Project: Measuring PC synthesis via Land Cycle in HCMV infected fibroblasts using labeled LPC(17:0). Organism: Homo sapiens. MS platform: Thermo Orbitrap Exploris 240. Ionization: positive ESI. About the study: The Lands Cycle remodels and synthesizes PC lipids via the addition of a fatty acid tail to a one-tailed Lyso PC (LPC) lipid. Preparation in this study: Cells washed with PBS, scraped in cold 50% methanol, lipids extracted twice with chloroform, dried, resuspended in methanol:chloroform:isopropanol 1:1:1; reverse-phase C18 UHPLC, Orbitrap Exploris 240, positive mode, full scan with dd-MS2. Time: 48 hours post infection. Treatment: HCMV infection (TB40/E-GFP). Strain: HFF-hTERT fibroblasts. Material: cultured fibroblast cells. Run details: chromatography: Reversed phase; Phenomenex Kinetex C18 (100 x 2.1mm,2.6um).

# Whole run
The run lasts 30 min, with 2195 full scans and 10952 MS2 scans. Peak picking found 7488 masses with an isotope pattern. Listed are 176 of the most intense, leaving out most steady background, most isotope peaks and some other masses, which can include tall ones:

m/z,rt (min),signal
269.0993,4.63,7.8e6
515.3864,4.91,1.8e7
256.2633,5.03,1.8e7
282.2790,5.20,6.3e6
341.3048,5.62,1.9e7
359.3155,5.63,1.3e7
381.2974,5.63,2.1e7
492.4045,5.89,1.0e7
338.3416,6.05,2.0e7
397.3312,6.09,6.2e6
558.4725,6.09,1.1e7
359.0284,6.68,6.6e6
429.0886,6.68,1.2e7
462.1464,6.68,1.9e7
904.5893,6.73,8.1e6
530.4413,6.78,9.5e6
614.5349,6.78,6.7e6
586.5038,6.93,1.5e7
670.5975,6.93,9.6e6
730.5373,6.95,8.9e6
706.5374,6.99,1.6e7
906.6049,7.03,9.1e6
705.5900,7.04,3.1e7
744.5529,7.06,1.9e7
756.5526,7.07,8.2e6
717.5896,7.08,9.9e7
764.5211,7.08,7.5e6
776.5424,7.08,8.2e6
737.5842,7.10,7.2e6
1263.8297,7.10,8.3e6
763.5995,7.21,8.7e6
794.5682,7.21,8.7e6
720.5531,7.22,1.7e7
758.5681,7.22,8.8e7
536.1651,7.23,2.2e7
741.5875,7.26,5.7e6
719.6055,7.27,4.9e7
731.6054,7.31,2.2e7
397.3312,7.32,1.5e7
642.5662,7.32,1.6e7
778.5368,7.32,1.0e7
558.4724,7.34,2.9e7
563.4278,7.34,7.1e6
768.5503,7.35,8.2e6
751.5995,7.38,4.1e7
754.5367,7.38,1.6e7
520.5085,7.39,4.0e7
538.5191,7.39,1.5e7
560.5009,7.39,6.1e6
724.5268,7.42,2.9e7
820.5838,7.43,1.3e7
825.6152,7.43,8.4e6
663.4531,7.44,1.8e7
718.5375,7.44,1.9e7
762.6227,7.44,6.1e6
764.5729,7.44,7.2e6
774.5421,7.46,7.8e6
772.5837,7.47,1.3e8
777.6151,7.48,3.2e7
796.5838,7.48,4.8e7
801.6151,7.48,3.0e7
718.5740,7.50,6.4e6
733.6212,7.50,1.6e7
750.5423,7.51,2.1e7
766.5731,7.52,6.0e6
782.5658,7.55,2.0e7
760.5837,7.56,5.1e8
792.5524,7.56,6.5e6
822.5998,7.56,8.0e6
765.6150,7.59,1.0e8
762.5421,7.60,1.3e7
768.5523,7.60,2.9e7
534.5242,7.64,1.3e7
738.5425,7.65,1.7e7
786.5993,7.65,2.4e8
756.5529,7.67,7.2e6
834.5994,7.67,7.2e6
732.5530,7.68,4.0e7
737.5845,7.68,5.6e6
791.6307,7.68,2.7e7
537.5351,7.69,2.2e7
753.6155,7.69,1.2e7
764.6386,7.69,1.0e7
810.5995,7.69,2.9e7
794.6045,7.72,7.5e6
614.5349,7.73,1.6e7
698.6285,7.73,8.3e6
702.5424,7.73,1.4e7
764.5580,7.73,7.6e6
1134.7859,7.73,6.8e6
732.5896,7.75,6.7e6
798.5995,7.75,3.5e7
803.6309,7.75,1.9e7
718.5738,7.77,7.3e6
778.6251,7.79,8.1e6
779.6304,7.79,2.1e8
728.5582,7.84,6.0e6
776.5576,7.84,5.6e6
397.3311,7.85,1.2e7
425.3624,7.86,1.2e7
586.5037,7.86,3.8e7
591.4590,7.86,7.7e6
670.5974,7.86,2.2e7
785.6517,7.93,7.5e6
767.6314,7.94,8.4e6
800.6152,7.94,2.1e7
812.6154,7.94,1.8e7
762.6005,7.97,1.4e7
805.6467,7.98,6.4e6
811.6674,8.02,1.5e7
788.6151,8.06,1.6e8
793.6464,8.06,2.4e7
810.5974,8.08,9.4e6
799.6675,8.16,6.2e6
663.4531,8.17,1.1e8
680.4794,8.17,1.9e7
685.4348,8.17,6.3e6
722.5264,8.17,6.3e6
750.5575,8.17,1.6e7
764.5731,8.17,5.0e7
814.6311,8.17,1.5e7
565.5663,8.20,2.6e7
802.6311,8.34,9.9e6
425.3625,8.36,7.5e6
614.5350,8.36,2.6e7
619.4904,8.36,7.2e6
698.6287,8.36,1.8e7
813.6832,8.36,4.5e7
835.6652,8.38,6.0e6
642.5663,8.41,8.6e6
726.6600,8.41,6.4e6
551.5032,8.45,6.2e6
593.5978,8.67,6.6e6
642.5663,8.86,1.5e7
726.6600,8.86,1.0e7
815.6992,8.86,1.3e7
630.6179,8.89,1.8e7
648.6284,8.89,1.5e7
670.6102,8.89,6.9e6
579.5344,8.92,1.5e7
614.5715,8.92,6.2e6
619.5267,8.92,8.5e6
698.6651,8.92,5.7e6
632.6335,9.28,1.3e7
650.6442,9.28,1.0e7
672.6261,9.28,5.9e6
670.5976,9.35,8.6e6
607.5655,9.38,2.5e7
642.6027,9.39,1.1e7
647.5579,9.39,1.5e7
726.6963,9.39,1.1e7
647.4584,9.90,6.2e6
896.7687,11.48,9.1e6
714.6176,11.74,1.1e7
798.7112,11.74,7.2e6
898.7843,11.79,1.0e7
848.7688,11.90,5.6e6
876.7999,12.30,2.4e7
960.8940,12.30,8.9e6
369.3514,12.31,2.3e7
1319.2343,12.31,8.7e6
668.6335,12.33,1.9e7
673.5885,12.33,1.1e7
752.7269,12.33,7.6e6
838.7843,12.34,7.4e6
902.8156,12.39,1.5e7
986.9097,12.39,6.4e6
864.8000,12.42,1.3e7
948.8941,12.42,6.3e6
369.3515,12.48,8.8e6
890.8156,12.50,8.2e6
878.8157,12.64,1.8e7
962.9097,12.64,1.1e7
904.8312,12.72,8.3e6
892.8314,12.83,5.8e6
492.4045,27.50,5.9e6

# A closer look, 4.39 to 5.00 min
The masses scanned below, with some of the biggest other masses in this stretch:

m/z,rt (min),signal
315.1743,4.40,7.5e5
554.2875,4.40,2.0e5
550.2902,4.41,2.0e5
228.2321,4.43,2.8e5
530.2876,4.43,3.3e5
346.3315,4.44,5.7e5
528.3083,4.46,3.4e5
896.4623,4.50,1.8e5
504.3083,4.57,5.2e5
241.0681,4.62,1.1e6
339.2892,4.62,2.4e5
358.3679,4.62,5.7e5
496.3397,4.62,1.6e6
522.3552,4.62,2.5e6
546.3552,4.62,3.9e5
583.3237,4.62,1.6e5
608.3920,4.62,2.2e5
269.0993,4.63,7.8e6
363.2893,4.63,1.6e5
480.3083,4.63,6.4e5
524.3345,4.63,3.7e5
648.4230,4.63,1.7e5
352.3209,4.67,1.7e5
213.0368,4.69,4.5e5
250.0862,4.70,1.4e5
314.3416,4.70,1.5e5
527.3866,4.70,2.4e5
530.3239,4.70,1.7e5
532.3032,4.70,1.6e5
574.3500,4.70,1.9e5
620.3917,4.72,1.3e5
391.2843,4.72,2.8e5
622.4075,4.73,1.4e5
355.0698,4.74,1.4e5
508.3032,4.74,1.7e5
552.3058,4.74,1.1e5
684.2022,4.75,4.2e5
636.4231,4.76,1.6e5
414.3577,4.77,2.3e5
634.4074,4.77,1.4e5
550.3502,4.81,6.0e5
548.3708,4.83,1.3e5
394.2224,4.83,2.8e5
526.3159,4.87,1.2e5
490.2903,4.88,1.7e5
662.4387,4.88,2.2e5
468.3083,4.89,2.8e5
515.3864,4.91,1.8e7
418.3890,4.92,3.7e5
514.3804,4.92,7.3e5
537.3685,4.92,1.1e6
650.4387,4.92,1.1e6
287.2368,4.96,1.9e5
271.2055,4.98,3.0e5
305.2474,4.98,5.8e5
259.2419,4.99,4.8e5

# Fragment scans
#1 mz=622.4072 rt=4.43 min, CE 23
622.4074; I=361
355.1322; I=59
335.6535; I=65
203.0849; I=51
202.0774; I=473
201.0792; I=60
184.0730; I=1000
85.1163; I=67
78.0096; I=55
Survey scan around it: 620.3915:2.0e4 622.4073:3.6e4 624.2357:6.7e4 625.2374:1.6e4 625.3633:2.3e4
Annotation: Probably PC 23:1;O, C31H60NO9P, as [M+H]+.
Assigned peaks:
622.4074: C31H61NO9P+ (precursor)
203.0849: C16H11+
184.0730: C5H15NO4P+

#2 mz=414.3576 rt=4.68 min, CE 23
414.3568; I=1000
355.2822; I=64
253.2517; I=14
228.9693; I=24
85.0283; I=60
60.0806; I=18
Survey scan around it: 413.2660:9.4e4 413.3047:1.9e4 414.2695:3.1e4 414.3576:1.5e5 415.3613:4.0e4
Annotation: [M+H]+ of CAR 17:0, C24H47NO4 (rule-based lipid annotation).
Assigned peaks:
414.3568: C24H48NO4+ (precursor)
253.2517: C17H33O+
85.0283: C4H5O2+
60.0806: C3H10N+

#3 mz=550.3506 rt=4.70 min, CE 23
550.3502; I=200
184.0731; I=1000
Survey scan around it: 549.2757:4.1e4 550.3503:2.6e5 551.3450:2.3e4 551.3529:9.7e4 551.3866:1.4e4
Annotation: Composition C27H53NO8P+; not identified further. Class: Glycerophospholipids.
Assigned peaks:
550.3502: C27H53NO8P+ (precursor)
184.0731: C5H15NO4P+
Candidates, with the chance of each:
CCCCCCCCC=CCCCCCCCC(=O)OCC(COP(=O)(O)OCC[N+](C)(C)C)OC=O as [M+H]+: 0.10
CCCCCCCCC=CCCCCCCCC(=O)OC(COC=O)COP(=O)(O)OCC[N+](C)(C)C as [M]+: 0.07
other: 0.83

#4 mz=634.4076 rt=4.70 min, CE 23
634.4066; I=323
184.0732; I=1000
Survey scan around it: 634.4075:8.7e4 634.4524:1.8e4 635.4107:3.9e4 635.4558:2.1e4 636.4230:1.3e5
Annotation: Ion C32H61NO9P+, likely [M+H-H2O]+ of C32H62NO10P; structure open. Class: Glycerophospholipids.
Assigned peaks:
634.4066: C32H61NO9P+ (precursor)
184.0732: C5H15NO4P+

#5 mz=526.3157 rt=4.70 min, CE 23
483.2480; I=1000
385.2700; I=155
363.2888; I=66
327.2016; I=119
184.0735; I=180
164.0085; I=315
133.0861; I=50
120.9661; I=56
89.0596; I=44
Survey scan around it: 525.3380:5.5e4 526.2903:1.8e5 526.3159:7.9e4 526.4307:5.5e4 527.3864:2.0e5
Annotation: Ion formula probably C24H49NO9P+. This scan alone may not settle the call. The spectrum may be mixed.

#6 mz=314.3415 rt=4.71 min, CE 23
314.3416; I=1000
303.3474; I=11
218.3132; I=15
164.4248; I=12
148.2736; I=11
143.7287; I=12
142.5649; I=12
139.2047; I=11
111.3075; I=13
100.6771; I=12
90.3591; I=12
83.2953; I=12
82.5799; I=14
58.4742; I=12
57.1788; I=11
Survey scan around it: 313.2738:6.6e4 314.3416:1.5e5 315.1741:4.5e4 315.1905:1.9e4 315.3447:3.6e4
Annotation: Composition C20H44NO+; not identified further. This scan alone may not settle the call.

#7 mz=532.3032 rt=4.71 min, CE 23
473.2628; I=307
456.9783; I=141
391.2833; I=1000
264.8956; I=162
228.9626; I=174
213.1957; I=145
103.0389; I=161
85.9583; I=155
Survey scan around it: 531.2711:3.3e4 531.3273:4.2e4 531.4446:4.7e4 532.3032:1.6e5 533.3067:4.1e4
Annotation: Ion formula probably C26H47NO8P+. This scan alone may not settle the call.
Assigned peaks:
391.2833: C24H39O4+
103.0389: C4H7O3+

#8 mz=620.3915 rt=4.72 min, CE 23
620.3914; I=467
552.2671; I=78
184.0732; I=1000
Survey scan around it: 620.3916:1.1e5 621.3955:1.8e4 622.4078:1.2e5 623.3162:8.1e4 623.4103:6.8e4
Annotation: Ion formula probably C31H59NO9P+. Class: Glycerophospholipids.
Assigned peaks:
620.3914: C31H59NO9P+ (precursor)
184.0732: C5H15NO4P+

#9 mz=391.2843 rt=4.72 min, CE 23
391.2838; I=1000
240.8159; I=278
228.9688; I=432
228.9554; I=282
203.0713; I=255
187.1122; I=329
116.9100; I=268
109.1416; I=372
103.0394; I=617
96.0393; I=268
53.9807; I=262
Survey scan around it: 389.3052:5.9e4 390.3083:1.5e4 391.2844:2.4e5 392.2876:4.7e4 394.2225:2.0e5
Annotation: Ion formula probably C24H39O4+.

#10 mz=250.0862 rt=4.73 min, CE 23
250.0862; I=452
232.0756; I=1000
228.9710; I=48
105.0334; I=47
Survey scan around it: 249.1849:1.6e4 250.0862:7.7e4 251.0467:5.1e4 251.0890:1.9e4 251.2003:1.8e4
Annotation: Composition C16H12NO2+; not identified further.
Assigned peaks:
250.0862: C16H12NO2+ (precursor)
232.0756: C16H10NO+ (H2O lost)
105.0334: C7H5O+
Candidates, with the chance of each:
COc1cccc(-c2cc(=O)c3ccccc3o2)c1N as [M+H-H2O]+: 0.16
2-Anilino-1,4-naphthoquinone, O=C1C=C(Nc2ccccc2)C(=O)c2ccccc21 as [M+H]+: 0.05
Oc1ccc2cc3c4c(cccc4c2c1O)CC=N3 as [M+H]+: 0.03
other: 0.76

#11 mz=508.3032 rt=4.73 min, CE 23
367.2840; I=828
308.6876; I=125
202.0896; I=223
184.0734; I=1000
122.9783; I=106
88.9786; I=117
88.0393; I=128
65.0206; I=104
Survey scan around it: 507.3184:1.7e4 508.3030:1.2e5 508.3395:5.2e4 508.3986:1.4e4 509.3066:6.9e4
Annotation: Ion formula probably C24H47NO8P+. Class: Glycerophospholipids.
Assigned peaks:
367.2840: C22H39O4+
184.0734: C5H15NO4P+
88.0393: C3H6NO2+

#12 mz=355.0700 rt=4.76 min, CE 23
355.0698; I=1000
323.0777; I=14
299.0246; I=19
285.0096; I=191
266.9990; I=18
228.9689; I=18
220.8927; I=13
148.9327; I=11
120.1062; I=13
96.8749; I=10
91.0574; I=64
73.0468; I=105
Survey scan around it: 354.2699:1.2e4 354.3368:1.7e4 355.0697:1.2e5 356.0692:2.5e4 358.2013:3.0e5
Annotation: Likely siloxane background ion.

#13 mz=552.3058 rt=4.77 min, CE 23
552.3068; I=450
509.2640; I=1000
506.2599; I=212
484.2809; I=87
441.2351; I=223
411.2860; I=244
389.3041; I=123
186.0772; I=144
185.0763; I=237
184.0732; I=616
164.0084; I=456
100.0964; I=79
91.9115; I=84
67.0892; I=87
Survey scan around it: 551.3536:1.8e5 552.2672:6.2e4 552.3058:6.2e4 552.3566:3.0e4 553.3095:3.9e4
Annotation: Composition C27H48NNaO7P+; not identified further. Class: Glycerophospholipids.
Assigned peaks:
552.3068: C27H48NNaO7P+ (precursor)
509.2640: C25H43NaO7P+ (C2H5N lost)
411.2860: C25H40NaO3+
389.3041: C25H41O3+
164.0084: C2H8NNaO4P+

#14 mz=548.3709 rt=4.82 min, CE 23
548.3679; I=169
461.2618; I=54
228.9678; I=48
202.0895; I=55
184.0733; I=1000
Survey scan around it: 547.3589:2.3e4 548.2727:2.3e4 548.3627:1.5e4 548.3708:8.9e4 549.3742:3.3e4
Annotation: Probably LPC 20:2, C28H54NO7P, as [M+H]+.
Assigned peaks:
548.3679: C28H55NO7P+ (precursor)
184.0733: C5H15NO4P+

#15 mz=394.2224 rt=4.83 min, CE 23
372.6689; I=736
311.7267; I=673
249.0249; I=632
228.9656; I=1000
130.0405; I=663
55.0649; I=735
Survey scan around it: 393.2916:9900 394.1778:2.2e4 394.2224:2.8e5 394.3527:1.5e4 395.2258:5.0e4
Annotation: Ion formula probably C21H32NO6+. This scan alone may not settle the call. Much of the strong signal is not assigned to this ion.

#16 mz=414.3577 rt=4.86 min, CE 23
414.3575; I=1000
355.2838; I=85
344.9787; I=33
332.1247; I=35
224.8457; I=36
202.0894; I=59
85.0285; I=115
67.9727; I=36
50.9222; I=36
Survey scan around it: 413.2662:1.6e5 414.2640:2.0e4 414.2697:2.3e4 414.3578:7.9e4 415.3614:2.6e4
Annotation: Ion formula probably C24H48NO4+.

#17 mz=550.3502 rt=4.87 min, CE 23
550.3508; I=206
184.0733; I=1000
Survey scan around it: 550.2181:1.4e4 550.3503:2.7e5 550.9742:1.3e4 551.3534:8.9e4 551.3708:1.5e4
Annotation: Composition C27H53NO8P+; not identified further. Class: Glycerophospholipids.
Assigned peaks:
550.3508: C27H53NO8P+ (precursor)
184.0733: C5H15NO4P+
Candidates, with the chance of each:
CCCCCCCCC=CCCCCCCCC(=O)OCC(COP(=O)(O)OCC[N+](C)(C)C)OC=O as [M+H]+: 0.10
CCCCCCCCC=CCCCCCCCC(=O)OC(COC=O)COP(=O)(O)OCC[N+](C)(C)C as [M]+: 0.07
other: 0.83

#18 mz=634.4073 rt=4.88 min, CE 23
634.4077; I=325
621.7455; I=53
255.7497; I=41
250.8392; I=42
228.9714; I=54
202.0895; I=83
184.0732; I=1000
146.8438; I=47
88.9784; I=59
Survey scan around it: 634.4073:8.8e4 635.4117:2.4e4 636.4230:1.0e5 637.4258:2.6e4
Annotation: Probably PS 26:0, C32H62NO10P, as [M+H-H2O]+.
Assigned peaks:
634.4077: C32H61NO9P+ (precursor)
184.0732: C5H15NO4P+

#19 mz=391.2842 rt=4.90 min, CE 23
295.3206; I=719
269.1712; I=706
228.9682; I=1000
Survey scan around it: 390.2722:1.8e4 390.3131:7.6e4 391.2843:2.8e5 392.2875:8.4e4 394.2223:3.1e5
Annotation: Ion formula probably C24H39O4+. This scan alone may not settle the call. Much of the strong signal is not assigned to this ion.

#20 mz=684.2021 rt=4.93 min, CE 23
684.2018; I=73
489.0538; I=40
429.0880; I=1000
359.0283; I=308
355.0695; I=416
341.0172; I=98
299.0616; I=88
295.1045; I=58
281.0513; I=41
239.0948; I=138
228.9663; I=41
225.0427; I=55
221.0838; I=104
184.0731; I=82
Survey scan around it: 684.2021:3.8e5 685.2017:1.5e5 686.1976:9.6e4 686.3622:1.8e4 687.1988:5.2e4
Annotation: Likely siloxane background ion.

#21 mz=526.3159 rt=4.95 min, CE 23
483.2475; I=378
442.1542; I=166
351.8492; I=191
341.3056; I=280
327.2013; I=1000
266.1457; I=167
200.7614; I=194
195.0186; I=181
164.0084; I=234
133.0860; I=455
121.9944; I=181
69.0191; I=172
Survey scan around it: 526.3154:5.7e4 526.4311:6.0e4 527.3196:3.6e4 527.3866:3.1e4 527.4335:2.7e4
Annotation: Ion formula probably C31H44NO6+. The call may need more than this one scan. The spectrum may be mixed.

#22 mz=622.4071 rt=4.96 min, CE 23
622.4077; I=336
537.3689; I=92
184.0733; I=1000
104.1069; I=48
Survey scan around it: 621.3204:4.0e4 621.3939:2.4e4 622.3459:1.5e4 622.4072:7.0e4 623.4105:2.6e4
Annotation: A weak lead: PC 23:1;O, C31H60NO9P, [M+H]+.
Assigned peaks:
622.4077: C31H61NO9P+ (precursor)
184.0733: C5H15NO4P+
104.1069: C5H14NO+

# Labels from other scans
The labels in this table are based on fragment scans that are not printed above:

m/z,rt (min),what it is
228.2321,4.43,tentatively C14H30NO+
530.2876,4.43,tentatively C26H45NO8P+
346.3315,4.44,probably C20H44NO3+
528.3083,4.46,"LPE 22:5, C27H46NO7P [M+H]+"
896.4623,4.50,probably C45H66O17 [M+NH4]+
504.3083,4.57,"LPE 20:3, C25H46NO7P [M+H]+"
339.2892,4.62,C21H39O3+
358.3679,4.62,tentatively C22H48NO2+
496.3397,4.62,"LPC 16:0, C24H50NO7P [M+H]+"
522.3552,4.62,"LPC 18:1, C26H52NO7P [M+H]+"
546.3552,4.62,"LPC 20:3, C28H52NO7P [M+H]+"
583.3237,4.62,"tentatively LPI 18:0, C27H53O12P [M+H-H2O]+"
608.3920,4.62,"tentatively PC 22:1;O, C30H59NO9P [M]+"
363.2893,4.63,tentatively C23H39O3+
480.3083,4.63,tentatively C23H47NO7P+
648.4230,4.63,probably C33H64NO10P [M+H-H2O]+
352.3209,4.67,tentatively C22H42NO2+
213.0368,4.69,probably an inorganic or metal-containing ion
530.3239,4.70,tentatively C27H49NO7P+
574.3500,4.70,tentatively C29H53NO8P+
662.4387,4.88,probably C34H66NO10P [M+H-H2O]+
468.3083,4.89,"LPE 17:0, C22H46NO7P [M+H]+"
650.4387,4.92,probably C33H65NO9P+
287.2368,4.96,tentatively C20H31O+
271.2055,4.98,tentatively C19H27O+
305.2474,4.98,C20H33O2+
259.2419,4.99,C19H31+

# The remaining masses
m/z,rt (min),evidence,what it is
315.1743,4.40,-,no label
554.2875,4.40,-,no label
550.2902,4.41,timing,probably [M+Na]+ of the molecule that gives 528.3083 (LPE 22:5)
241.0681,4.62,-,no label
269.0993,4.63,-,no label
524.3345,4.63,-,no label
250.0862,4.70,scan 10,C16H12NO2+
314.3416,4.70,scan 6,probably C20H44NO+
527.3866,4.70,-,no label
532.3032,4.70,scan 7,tentatively C26H47NO8P+
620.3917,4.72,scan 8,tentatively C31H59NO9P+
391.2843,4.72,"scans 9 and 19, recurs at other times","tentatively C24H39O4+ (perhaps background, or a peak's tail)"
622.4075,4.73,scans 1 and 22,"likely PC 23:1;O, C31H60NO9P [M+H]+"
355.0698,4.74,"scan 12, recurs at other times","probably a siloxane background ion (perhaps background, or a peak's tail)"
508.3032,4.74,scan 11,tentatively C24H47NO8P+
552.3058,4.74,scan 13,C27H48NNaO7P+
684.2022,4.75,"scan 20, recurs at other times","probably a siloxane background ion (perhaps background, or a peak's tail)"
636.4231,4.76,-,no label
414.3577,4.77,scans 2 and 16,"CAR 17:0, C24H47NO4 [M+H]+"
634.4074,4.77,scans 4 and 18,"likely PS 26:0, C32H62NO10P [M+H-H2O]+"
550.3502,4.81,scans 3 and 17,C27H53NO8P+
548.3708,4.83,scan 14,"likely LPC 20:2, C28H54NO7P [M+H]+"
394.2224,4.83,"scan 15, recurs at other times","tentatively C21H32NO6+ (the spectrum may be mixed) (perhaps background, or a peak's tail)"
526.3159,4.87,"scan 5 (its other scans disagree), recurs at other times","tentatively C24H49NO9P+ (the spectrum may be mixed) (perhaps background, or a peak's tail)"
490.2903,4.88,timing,probably [M+Na]+ of the molecule that gives 468.3083 (LPE 17:0)
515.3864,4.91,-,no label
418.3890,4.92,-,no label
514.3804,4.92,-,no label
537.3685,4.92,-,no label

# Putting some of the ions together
- At 4.46 min, 2 masses probably come from one molecule, LPE 22:5 (C27H46NO7P): 528.3083 [M+H]+ and 550.2902 [M+Na]+.
- At 4.89 min, 2 masses probably come from one molecule, LPE 17:0 (C22H46NO7P): 468.3083 [M+H]+ and 490.2903 [M+Na]+.